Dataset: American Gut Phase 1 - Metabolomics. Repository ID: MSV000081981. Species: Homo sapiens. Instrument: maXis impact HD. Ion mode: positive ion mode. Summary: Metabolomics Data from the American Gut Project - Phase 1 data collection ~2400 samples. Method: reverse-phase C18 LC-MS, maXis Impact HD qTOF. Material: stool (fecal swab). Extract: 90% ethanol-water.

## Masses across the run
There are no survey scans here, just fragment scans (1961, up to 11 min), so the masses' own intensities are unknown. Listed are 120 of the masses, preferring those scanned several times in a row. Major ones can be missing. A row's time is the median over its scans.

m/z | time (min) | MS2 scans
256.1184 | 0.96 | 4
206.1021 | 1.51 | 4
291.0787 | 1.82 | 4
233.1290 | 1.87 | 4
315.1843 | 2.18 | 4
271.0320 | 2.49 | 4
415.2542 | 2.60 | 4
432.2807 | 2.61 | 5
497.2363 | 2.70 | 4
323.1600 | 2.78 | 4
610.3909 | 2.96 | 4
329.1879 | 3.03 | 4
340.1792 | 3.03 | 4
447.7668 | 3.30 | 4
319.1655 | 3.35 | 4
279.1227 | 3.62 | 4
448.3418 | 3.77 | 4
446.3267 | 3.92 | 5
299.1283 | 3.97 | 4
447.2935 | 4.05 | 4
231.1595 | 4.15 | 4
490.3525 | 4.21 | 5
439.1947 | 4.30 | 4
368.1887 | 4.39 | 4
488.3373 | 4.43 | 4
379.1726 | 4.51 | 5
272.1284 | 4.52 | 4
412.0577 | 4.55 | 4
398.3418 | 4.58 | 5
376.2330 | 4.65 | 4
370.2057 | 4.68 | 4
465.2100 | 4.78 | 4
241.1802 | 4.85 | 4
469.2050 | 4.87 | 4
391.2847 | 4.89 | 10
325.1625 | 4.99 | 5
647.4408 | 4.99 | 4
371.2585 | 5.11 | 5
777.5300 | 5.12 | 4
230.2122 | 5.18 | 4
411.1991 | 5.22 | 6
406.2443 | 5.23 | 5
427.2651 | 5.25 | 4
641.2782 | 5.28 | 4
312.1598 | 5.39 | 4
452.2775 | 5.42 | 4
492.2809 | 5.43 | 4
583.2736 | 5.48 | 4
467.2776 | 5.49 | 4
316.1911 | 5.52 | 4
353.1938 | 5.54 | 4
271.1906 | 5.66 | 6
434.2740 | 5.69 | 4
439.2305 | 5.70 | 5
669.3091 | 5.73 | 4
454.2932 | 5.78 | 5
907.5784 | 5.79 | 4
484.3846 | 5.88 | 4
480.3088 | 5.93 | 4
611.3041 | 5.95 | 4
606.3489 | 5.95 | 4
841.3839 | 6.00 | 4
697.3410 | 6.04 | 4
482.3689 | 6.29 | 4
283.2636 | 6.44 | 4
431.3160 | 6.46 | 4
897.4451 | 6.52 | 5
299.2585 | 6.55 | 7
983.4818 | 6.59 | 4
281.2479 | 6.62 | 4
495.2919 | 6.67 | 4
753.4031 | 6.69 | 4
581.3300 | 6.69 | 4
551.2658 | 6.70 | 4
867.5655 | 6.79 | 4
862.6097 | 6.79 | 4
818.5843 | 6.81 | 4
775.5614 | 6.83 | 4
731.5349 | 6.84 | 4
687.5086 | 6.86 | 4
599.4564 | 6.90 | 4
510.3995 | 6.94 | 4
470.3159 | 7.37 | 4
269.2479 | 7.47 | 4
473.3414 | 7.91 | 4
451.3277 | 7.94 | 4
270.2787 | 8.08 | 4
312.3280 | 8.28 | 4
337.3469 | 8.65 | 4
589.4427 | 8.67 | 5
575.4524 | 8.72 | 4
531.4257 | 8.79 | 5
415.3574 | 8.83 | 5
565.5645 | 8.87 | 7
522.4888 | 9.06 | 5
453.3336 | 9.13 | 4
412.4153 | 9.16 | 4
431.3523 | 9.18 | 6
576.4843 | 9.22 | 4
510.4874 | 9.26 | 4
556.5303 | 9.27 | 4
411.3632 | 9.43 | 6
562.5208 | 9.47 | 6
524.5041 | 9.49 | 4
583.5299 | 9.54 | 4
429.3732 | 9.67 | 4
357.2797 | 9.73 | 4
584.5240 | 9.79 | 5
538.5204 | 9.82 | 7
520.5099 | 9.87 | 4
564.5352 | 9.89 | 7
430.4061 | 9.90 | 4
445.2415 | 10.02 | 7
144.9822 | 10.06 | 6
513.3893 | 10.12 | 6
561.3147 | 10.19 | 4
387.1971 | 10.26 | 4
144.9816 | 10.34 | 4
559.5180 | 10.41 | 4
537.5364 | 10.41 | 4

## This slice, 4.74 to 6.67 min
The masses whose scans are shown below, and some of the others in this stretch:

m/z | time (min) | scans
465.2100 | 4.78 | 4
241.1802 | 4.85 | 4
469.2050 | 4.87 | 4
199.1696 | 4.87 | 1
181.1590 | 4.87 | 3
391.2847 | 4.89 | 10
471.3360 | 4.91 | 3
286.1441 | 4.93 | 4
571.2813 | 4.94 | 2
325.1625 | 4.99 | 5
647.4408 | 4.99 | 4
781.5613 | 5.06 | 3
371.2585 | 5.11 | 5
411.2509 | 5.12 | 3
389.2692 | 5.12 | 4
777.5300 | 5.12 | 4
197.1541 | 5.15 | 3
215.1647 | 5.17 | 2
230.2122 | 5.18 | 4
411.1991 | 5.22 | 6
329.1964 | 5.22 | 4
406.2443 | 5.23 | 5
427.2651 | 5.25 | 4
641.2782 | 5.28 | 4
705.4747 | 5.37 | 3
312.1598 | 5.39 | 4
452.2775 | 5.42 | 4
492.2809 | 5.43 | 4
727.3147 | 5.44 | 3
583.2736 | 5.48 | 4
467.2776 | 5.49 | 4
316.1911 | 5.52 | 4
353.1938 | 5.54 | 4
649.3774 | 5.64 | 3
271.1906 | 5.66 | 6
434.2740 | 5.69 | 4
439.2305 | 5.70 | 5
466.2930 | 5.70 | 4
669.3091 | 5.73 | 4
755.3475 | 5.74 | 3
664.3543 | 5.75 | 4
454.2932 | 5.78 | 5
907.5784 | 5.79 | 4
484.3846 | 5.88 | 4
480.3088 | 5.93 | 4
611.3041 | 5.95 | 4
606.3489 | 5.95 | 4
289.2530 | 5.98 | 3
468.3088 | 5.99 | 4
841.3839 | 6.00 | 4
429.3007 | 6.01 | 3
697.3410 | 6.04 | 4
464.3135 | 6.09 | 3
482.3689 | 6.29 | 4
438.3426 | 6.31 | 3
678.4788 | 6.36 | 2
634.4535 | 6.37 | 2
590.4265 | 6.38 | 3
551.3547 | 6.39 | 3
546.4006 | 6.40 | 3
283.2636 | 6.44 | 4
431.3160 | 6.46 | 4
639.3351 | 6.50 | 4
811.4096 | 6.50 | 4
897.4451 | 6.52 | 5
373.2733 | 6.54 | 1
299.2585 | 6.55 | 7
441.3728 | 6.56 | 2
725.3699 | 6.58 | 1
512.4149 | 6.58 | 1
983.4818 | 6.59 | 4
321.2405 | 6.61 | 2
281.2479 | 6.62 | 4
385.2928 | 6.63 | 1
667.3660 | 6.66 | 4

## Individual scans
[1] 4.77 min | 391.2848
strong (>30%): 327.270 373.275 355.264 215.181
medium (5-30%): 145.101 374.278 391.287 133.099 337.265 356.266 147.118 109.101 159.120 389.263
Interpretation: The ion is C24H39O4+. A better scan would help confirm this.

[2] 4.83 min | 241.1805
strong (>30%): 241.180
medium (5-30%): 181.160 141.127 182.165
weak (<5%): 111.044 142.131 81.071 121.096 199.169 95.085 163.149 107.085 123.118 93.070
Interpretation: C14H25O3+; most likely C14H24O3 as [M+H]+. No structure assigned. Estimated probability 0.83.
Ranked candidates for C14H24O3 [M+H]+:
- CCCCCCCCC(=O)CC1CCC(=O)O1 (in silico): 0.19
- not listed: 0.81
Peaks:
- 241.180 = precursor
- 199.169 = C12H23O2+ (loss of C2H2O)
- 181.160 = C12H21O+ (loss of C2H4O2)
- 163.149 = C12H19+ (loss of C2H6O3)
- 141.127 = C9H17O+ (loss of C5H8O2)
- 111.044 = C6H7O2+ (loss of C8H18O)
- 107.085 = C8H11+ (loss of C6H14O3)
- 95.085 = C7H11+ (loss of C7H14O3)
- 93.070 = C7H9+ (loss of C7H16O3)

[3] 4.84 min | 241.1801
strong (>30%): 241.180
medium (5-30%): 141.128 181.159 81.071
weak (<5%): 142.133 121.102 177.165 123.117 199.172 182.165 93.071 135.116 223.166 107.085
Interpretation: C14H25O3+; most likely C14H24O3 as [M+H]+. No structure assigned. Estimated probability 0.86.
Ranked candidates for C14H24O3 [M+H]+:
- CCCCCCCCC(=O)CC1CCC(=O)O1 (in silico): 0.19
- not listed: 0.81
Peaks:
- 241.180 = precursor
- 181.159 = C12H21O+ (loss of C2H4O2)
- 141.128 = C9H17O+ (loss of C5H8O2)
- 123.117 = C9H15+ (loss of C5H10O3)
- 121.102 = C9H13+ (loss of C5H12O3)
- 107.085 = C8H11+ (loss of C6H14O3)
- 81.071 = C6H9+ (loss of C8H16O3)

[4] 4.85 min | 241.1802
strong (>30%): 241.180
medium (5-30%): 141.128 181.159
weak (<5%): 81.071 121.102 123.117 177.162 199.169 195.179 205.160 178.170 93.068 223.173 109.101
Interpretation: C14H25O3+; most likely C14H24O3 as [M+H]+. No structure assigned. Estimated probability 0.85.
Ranked candidates for C14H24O3 [M+H]+:
- CCCCCCCCC(=O)CC1CCC(=O)O1 (in silico): 0.19
- not listed: 0.81
Peaks:
- 241.180 = precursor
- 199.169 = C12H23O2+ (loss of C2H2O)
- 181.159 = C12H21O+ (loss of C2H4O2)
- 141.128 = C9H17O+ (loss of C5H8O2)
- 123.117 = C9H15+ (loss of C5H10O3)
- 121.102 = C9H13+ (loss of C5H12O3)
- 109.101 = C8H13+ (loss of C6H12O3)
- 81.071 = C6H9+ (loss of C8H16O3)

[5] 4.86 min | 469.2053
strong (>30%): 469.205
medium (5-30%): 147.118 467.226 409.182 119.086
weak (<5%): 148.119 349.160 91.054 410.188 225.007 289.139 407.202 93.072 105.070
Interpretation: Tentative composition C21H34NaO10+. A better scan would help confirm this.

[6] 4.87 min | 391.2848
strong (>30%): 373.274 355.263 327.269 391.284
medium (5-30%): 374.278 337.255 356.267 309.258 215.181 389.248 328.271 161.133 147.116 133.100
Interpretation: [M+H]+ of C24H38O4; best candidate, uncertain: 12-Ketolithocholic acid, CC(CCC(=O)O)C1CCC2C3CCC4CC(O)CCC4(C)C3CC(=O)C12C. Estimated probability 0.59. Class: Steroids and steroid derivatives.
Ranked candidates for C24H38O4 [M+H]+:
- 12-Ketolithocholic acid, CC(CCC(=O)O)C1CCC2C3CCC4CC(O)CCC4(C)C3CC(=O)C12C: 0.59
- CC(CCC(=O)O)C1CCC2C3CCC4CCCCC4(C)C3C(=O)C(O)C12C: 0.07
- 3beta-Hydroxy-11-oxo-5beta-cholan-24-oic Acid, CC(CCC(=O)O)C1CCC2C3CCC4CC(O)CCC4(C)C3C(=O)CC12C: 0.04
- 3a,7k-chenodeoxy-cholic-acid, CC(CCC(=O)O)C1CCC2C3C(=O)CC4CC(O)CCC4(C)C3CCC12C: 0.04
- 7beta-Hydroxy-12-oxo-5beta-cholan-24-oic Acid, CC(CCC(=O)O)C1CCC2C3C(O)CC4CCCCC4(C)C3CC(=O)C12C: 0.04
- not listed: 0.22
Peaks:
- 391.284 = precursor
- 373.274 = C24H37O3+ (loss of H2O)
- 355.263 = C24H35O2+ (loss of 2 H2O)
- 327.269 = C23H35O+ (loss of CH2O2 + H2O)
- 309.258 = C23H33+
- 161.133 = C12H17+
- 147.116 = C11H15+

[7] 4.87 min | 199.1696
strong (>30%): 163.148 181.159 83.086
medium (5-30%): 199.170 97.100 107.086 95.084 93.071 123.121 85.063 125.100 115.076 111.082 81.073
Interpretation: [M+H]+ of C12H22O2; a weak lead is gamma-Dodecalactone, CCCCCCCCC1CCC(=O)O1 or something close to it. Estimated probability 0.68. Class: Lactones. A better scan would help confirm this.
Peaks:
- 199.170 = precursor
- 181.159 = C12H21O+ (loss of H2O)
- 163.148 = C12H19+ (loss of 2 H2O)
- 115.076 = C6H11O2+ (loss of C6H12)
- 107.086 = C8H11+
- 93.071 = C7H9+
- 83.086 = C6H11+ (loss of C6H12O2)

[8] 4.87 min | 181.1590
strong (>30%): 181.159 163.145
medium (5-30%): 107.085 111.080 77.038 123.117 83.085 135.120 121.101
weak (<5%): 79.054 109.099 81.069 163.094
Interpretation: Elutes with scan 7, and the two masses fit one molecule, C12H22O2, as [M+H]+ there and [M+H-H2O]+ here. The ion is then C12H21O+.

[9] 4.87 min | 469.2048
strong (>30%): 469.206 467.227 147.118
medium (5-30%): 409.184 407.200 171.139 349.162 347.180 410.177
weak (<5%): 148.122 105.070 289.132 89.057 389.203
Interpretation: Tentative composition C21H34NaO10+. A better scan would help confirm this. Estimated probability 0.81.
Peaks:
- 469.206 = precursor
- 409.184 = C19H30NaO8+ (loss of C2H4O2)
- 349.162 = C17H26NaO6+ (loss of C4H8O4)
- 171.139 = C10H19O2+
- 147.118 = C11H15+
- 105.070 = C8H9+

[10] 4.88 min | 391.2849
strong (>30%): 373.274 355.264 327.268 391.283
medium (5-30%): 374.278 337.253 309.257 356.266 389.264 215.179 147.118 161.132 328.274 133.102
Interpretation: [M+H]+ of C24H38O4; best candidate, uncertain: 12-Ketolithocholic acid, CC(CCC(=O)O)C1CCC2C3CCC4CC(O)CCC4(C)C3CC(=O)C12C. Estimated probability 0.58. Class: Steroids and steroid derivatives.
Ranked candidates for C24H38O4 [M+H]+:
- 12-Ketolithocholic acid, CC(CCC(=O)O)C1CCC2C3CCC4CC(O)CCC4(C)C3CC(=O)C12C: 0.58
- CC(CCC(=O)O)C1CCC2C3CCC4CCCCC4(C)C3C(=O)C(O)C12C: 0.07
- 3beta-Hydroxy-11-oxo-5beta-cholan-24-oic Acid, CC(CCC(=O)O)C1CCC2C3CCC4CC(O)CCC4(C)C3C(=O)CC12C: 0.04
- 3a,7k-chenodeoxy-cholic-acid, CC(CCC(=O)O)C1CCC2C3C(=O)CC4CC(O)CCC4(C)C3CCC12C: 0.04
- 7beta-Hydroxy-12-oxo-5beta-cholan-24-oic Acid, CC(CCC(=O)O)C1CCC2C3C(O)CC4CCCCC4(C)C3CC(=O)C12C: 0.04
- not listed: 0.23
Peaks:
- 391.283 = precursor
- 373.274 = C24H37O3+ (loss of H2O)
- 355.264 = C24H35O2+ (loss of 2 H2O)
- 337.253 = C24H33O+ (loss of 3 H2O)
- 327.268 = C23H35O+ (loss of CH2O2 + H2O)
- 309.257 = C23H33+
- 215.179 = C16H23+ (loss of C8H16O4)
- 161.132 = C12H17+
- 147.118 = C11H15+
- 133.102 = C10H13+

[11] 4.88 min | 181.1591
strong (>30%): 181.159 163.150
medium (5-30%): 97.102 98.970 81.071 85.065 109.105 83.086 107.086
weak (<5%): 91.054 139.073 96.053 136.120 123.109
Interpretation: Appears at about the same time as scan 7, and the two masses fit one molecule, C12H22O2, as [M+H]+ there and [M+H-H2O]+ here. That would make the ion C12H21O+.

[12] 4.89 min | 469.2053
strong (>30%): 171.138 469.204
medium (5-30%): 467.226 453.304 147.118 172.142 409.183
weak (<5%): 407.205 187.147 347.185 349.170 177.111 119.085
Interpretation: Tentative composition C21H34NaO10+. A better scan would help confirm this. Estimated probability 0.82.
Peaks:
- 469.204 = precursor
- 409.183 = C19H30NaO8+ (loss of C2H4O2)
- 407.205 = C20H32NaO7+ (loss of CH2O3)
- 171.138 = C10H19O2+
- 147.118 = C11H15+

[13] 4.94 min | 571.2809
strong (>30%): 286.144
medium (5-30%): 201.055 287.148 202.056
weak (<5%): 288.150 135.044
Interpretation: The ion is C34H39N2O6+. Estimated probability 1.00. Class: Benzodioxoles.
Peaks:
- 286.144 = C17H20NO3+
- 201.055 = C12H9O3+

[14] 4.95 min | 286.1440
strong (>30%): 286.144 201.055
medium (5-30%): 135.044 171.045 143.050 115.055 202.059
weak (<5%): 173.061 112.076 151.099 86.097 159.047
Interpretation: Piperine, C17H19NO3, [M+H]+, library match (level 2). SMILES O=C(C=CC=Cc1ccc2c(c1)OCO2)N1CCCCC1. (Alkaloids and derivatives).
Peaks:
- 286.144 = precursor
- 201.055 = C12H9O3+ from *C(=O)C=CC=Cc1ccc2c(c1)OCO2
- 173.061 = C11H9O2+ from *C=CC=Cc1ccc2c(c1)OCO2
- 171.045 = C11H7O2+ (loss of C6H13NO)
- 143.050 = C10H7O+ (loss of C7H13NO2)
- 135.044 = C8H7O2+ (loss of C9H13NO)
- 115.055 = C9H7+ (loss of C8H13NO3)
- 112.076 = C6H10NO+ from *C(=O)N1CCCCC1
- 86.097 = C5H12N+ from *N1CCCCC1

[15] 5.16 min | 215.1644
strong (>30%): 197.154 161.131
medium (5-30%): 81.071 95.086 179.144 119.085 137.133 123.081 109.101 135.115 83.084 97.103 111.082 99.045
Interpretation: C12H23O3+; most likely C12H22O3 as [M+H]+. No structure assigned. Estimated probability 0.96.
Peaks:
- 197.154 = C12H21O2+ (loss of H2O)
- 179.144 = C12H19O+ (loss of 2 H2O)
- 137.133 = C10H17+ (loss of C2H6O3)
- 119.085 = C9H11+
- 109.101 = C8H13+ (loss of C4H10O3)
- 99.045 = C5H7O2+ (loss of C7H16O)
- 95.086 = C7H11+ (loss of C5H12O3)
- 81.071 = C6H9+ (loss of C6H14O3)

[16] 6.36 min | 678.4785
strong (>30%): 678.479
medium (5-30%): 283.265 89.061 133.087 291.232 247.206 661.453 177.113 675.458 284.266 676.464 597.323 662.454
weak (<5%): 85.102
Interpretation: C35H68NO11+; most likely C35H64O11 as [M+NH4]+. No structure assigned.

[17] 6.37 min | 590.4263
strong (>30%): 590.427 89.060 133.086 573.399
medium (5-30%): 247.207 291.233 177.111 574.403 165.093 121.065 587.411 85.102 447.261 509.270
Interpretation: C31H60NO9+; most likely C31H56O9 as [M+NH4]+. No structure assigned. Estimated probability 0.76.
Ranked candidates for C31H56O9 [M+NH4]+:
- CCCCCCC(C)(C)c1ccc(OCCOCCOCCOCCOCCOCCOCCOCCO)cc1: 0.19
- CCCCCCCCCc1ccc(OCCOCCOCCOCCOCCOCCOCCOCCO)cc1: 0.18
- not listed: 0.63
Peaks:
- 590.427 = precursor
- 573.399 = C31H57O9+ (loss of NH3)
- 291.233 = C19H31O2+
- 121.065 = C8H9O+
- 85.102 = C6H13+

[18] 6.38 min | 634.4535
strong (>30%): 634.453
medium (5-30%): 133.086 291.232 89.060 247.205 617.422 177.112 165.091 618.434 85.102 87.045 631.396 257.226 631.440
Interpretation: [M+NH4]+ of C33H60O10; best candidate, uncertain: Nonoxynol-9, CCCCCCCCCc1ccc(OCCOCCOCCOCCOCCOCCOCCOCCOCCO)cc1. Estimated probability 0.51. Class: Phenol ethers.
Ranked candidates for C33H60O10 [M+NH4]+:
- Nonoxynol-9, CCCCCCCCCc1ccc(OCCOCCOCCOCCOCCOCCOCCOCCOCCO)cc1: 0.51
- CCC(C)CCC(CC)c1ccc(OCCOCCOCCOCCOCCOCCOCCOCCOCCO)cc1: 0.07
- CCC(C)CC(C)(CC)c1ccc(OCCOCCOCCOCCOCCOCCOCCOCCOCCO)cc1: 0.06
- CCCCCCC(C)(C)c1ccc(OCCOCCOCCOCCOCCOCCOCCOCCOCCO)cc1: 0.05
- not listed: 0.31
Peaks:
- 634.453 = precursor
- 291.232 = C19H31O2+
- 257.226 = C19H29+
- 247.205 = C17H27O+
- 177.112 = C8H17O4+
- 165.091 = C10H13O2+
- 133.086 = C6H13O3+
- 89.060 = C4H9O2+
- 87.045 = C4H7O2+
- 85.102 = C6H13+

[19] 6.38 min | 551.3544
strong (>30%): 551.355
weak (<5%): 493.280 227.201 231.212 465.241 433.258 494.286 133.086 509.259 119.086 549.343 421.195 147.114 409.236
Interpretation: Tentative composition C29H52NaO8+. This ion alone may not settle the call. Estimated probability 0.64.
Peaks:
- 551.355 = precursor
- 494.286 = C25H43NaO8+•
- 493.280 = C25H42NaO8+ (loss of C4H10)
- 433.258 = C23H38NaO6+ (loss of C6H14O2)
- 231.212 = C17H27+
- 227.201 = C14H27O2+
- 119.086 = C9H11+

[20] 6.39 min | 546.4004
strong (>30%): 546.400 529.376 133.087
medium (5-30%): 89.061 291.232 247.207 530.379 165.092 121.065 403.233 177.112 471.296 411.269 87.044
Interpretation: C29H56NO8+; most likely C29H52O8 as [M+NH4]+. No structure assigned. Estimated probability 0.88.
Ranked candidates for C29H52O8 [M+NH4]+:
- CCCCCCC(C)(C)c1ccc(OCCOCCOCCOCCOCCOCCOCCO)cc1: 0.21
- CCCCCCCCCc1ccc(OCCOCCOCCOCCOCCOCCOCCO)cc1: 0.12
- not listed: 0.67
Peaks:
- 546.400 = precursor
- 529.376 = C29H53O8+ (loss of NH3)
- 403.233 = C20H35O8+ (loss of C9H21N)
- 291.232 = C19H31O2+
- 247.207 = C17H27O+
- 165.092 = C10H13O2+
- 121.065 = C8H9O+
- 87.044 = C4H7O2+

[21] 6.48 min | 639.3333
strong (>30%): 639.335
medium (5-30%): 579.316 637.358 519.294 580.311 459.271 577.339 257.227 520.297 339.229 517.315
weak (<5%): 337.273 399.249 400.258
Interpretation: Tentative composition C31H52NaO12+. A better scan would help confirm this. Estimated probability 0.79.
Peaks:
- 639.335 = precursor
- 579.316 = C29H48NaO10+ (loss of C2H4O2)
- 519.294 = C27H44NaO8+ (loss of C4H8O4)
- 517.315 = C28H46NaO7+ (loss of C3H6O5)
- 459.271 = C25H40NaO6+ (loss of C6H12O6)
- 400.258 = C23H37NaO4+•
- 339.229 = C21H32NaO2+
- 337.273 = C21H37O3+
- 257.227 = C19H29+

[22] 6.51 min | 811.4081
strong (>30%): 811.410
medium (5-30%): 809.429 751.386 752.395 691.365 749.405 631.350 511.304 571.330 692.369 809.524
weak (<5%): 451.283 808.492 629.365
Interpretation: Tentative composition C39H64NaO16+. A better scan would help confirm this.

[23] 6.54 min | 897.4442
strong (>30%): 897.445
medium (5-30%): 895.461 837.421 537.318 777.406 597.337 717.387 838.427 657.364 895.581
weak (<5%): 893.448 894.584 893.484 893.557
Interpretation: Tentative composition C43H70NaO18+. A better scan would help confirm this.

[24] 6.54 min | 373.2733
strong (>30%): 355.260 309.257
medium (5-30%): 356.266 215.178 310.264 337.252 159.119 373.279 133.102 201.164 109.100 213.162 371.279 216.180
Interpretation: The ion is C24H37O3+. A better scan would help confirm this.

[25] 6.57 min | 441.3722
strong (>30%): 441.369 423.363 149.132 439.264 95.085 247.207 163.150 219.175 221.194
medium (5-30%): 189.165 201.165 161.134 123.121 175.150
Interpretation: Small ions: 149.132 C11H17+, 95.085 C7H11+.

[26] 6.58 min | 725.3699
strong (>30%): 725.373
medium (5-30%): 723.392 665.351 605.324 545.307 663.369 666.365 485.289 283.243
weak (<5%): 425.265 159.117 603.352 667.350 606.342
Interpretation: Tentative composition C35H58NaO14+. A better scan would help confirm this.

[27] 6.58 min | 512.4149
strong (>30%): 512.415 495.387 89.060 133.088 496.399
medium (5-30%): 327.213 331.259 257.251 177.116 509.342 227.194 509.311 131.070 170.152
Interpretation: The ion is C26H58NO8+. A better scan would help confirm this.

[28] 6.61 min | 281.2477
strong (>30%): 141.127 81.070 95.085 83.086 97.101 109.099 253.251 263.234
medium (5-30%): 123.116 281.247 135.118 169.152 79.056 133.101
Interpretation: The ion is C18H33O2+. A better scan would help confirm this. Estimated probability 0.98.
Peaks:
- 281.247 = precursor
- 141.127 = C9H17O+ (loss of C9H16O)
- 135.118 = C10H15+ (loss of C8H18O2)
- 133.101 = C10H13+
- 123.116 = C9H15+ (loss of C9H18O2)
- 97.101 = C7H13+ (loss of C11H20O2)
- 95.085 = C7H11+ (loss of C11H22O2)
- 83.086 = C6H11+ (loss of C12H22O2)
- 81.070 = C6H9+

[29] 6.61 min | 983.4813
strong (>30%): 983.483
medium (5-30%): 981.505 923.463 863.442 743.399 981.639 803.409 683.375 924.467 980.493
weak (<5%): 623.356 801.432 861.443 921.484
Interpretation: Tentative composition C47H76NaO20+. Estimated probability 0.79.
Peaks:
- 983.483 = precursor
- 923.463 = C45H72NaO18+ (loss of C2H4O2)
- 921.484 = C46H74NaO17+ (loss of CH2O3)
- 803.409 = C39H63O17+ (loss of C8H13NaO3)
- 743.399 = C39H60NaO12+
- 623.356 = C35H52NaO8+

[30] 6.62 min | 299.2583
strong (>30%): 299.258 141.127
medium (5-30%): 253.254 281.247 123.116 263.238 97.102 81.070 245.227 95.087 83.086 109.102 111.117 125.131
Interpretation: C18H35O3+; most likely C18H34O3 as [M+H]+. No structure assigned. Estimated probability 0.88. Class: Fatty Acyls.
Ranked candidates for C18H34O3 [M+H]+:
- 10-Oxooctadecanoic acid, CCCCCCCCC(=O)CCCCCCCCC(=O)O: 0.26
- FA 18:1+1O, CCCCCCCCC1OC1CCCCCCCC(=O)O: 0.05
- not listed: 0.69
Peaks:
- 299.258 = precursor
- 281.247 = C18H33O2+ (loss of H2O)
- 253.254 = C17H33O+ (loss of CH2O2)
- 245.227 = C18H29+ (loss of 3 H2O)
- 141.127 = C9H17O+ (loss of C9H18O2)
- 111.117 = C8H15+ (loss of C10H20O3)
- 109.102 = C8H13+ (loss of C10H22O3)
- 97.102 = C7H13+
- 83.086 = C6H11+
- 81.070 = C6H9+

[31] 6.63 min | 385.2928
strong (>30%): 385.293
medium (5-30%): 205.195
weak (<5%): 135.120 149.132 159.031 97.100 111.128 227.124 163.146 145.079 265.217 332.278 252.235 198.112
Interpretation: Unassigned.

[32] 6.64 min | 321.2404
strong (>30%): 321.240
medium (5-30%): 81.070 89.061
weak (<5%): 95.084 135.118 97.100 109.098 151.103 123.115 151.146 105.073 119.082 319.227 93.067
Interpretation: Elutes with scan 30, and together they fit one molecule, C18H34O3, as [M+H]+ there and [M+Na]+ here. That would make the ion C18H34NaO3+.

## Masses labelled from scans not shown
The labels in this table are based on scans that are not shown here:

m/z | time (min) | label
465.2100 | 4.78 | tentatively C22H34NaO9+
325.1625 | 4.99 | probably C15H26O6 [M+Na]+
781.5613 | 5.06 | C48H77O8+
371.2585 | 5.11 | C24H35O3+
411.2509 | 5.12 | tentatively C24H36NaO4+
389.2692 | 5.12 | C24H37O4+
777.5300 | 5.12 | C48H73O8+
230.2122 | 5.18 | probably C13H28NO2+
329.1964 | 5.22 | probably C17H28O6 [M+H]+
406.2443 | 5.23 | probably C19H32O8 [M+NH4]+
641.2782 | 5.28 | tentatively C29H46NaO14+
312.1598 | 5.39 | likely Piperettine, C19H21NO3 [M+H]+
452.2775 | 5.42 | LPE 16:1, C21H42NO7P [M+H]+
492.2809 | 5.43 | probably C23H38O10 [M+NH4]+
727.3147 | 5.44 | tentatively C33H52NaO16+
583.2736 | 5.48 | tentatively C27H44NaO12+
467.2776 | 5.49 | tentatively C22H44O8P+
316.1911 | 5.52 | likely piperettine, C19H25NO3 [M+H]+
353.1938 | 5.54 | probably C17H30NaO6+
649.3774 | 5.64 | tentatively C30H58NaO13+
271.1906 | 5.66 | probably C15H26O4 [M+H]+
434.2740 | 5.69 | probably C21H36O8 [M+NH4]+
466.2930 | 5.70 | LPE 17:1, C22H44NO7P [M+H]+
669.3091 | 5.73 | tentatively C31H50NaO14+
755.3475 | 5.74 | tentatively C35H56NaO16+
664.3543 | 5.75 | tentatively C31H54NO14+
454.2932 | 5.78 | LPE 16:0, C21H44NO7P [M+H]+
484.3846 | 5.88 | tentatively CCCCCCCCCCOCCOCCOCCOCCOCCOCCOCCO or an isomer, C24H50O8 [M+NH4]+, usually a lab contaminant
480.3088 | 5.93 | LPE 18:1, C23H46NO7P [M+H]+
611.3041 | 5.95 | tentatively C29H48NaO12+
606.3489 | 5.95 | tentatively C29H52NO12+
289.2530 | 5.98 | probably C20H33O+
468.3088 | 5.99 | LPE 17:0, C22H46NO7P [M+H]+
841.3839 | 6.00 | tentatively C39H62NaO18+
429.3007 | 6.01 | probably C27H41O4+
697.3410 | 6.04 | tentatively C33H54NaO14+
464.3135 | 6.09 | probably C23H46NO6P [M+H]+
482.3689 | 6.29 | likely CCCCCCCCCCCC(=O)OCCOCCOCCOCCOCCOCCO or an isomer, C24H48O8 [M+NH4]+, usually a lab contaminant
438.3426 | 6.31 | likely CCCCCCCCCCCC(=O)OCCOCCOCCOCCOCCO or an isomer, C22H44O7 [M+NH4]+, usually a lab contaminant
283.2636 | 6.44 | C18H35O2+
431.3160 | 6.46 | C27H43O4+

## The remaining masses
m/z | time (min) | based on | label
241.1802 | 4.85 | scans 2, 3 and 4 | probably C14H24O3 [M+H]+
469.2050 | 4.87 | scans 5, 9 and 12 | tentatively C21H34NaO10+
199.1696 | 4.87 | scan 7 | tentatively gamma-Dodecalactone or an isomer, C12H22O2 [M+H]+
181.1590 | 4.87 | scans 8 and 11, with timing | probably [M+H-H2O]+ of the molecule that gives 199.1696 (tentatively gamma-Dodecalactone or an isomer)
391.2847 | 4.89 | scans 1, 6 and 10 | tentatively 12-Ketolithocholic acid, C24H38O4 [M+H]+
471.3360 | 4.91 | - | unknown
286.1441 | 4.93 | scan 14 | putatively Piperine, C17H19NO3 [M+H]+
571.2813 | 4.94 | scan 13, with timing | probably [2M+H]+ of the molecule that gives 286.1441 (putatively Piperine)
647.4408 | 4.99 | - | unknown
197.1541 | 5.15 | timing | probably [M+H-H2O]+ of the molecule that gives 215.1647 (C12H22O3)
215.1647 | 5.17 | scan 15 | probably C12H22O3 [M+H]+
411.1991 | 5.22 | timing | probably [M+Na]+ of the molecule that gives 406.2443 (C19H32O8)
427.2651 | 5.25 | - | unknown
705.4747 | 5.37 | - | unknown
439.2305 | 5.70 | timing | probably [M+Na]+ of the molecule that gives 434.2740 (C21H36O8)
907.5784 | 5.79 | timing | probably [2M+H]+ of the molecule that gives 454.2932 (LPE 16:0)
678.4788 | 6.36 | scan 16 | probably C35H64O11 [M+NH4]+, in a PEG-type series, so probably a contaminant
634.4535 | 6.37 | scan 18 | tentatively Nonoxynol-9, C33H60O10 [M+NH4]+, usually a lab contaminant
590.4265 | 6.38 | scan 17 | probably C31H56O9 [M+NH4]+, in a PEG-type series, so probably a contaminant
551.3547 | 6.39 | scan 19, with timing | probably [M+Na]+ of the molecule that gives 546.4006 (C29H52O8), in a PEG-type series, so probably a contaminant
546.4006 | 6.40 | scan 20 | probably C29H52O8 [M+NH4]+, in a PEG-type series, so probably a contaminant
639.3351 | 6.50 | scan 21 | tentatively C31H52NaO12+
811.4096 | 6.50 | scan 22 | tentatively C39H64NaO16+
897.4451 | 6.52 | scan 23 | tentatively C43H70NaO18+
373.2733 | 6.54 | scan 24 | probably C24H37O3+
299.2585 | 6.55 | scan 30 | probably C18H34O3 [M+H]+
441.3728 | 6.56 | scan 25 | unknown
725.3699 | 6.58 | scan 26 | tentatively C35H58NaO14+
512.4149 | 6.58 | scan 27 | probably C26H58NO8+
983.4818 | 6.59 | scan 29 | tentatively C47H76NaO20+
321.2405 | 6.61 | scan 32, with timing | probably [M+Na]+ of the molecule that gives 299.2585 (C18H34O3)
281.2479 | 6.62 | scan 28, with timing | probably [M+H-H2O]+ of the molecule that gives 299.2585 (C18H34O3)
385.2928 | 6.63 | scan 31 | unknown
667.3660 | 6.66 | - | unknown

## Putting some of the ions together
- At 4.87 min, 2 masses probably come from one molecule, tentatively gamma-Dodecalactone or an isomer (C12H22O2): 199.1696 [M+H]+ and 181.1590 [M+H-H2O]+.
- At 4.93 min, 2 masses probably come from one molecule, putatively Piperine (C17H19NO3): 286.1441 [M+H]+ and 571.2813 [2M+H]+.
- At 5.17 min, 2 masses probably come from one molecule, C12H22O3: 215.1647 [M+H]+ and 197.1541 [M+H-H2O]+.
- At 5.23 min, 2 masses probably come from one molecule, C19H32O8: 406.2443 [M+NH4]+ and 411.1991 [M+Na]+.
- At 5.69 min, 2 masses probably come from one molecule, C21H36O8: 434.2740 [M+NH4]+ and 439.2305 [M+Na]+.
- At 5.78 min, 2 masses probably come from one molecule, LPE 16:0 (C21H44NO7P): 454.2932 [M+H]+ and 907.5784 [2M+H]+.
- At 6.40 min, 2 masses probably come from one molecule, C29H52O8, in a PEG-type series, so probably a contaminant: 546.4006 [M+NH4]+ and 551.3547 [M+Na]+.
- At 6.55 min, 3 masses probably come from one molecule, C18H34O3: 299.2585 [M+H]+, 321.2405 [M+Na]+ and 281.2479 [M+H-H2O]+.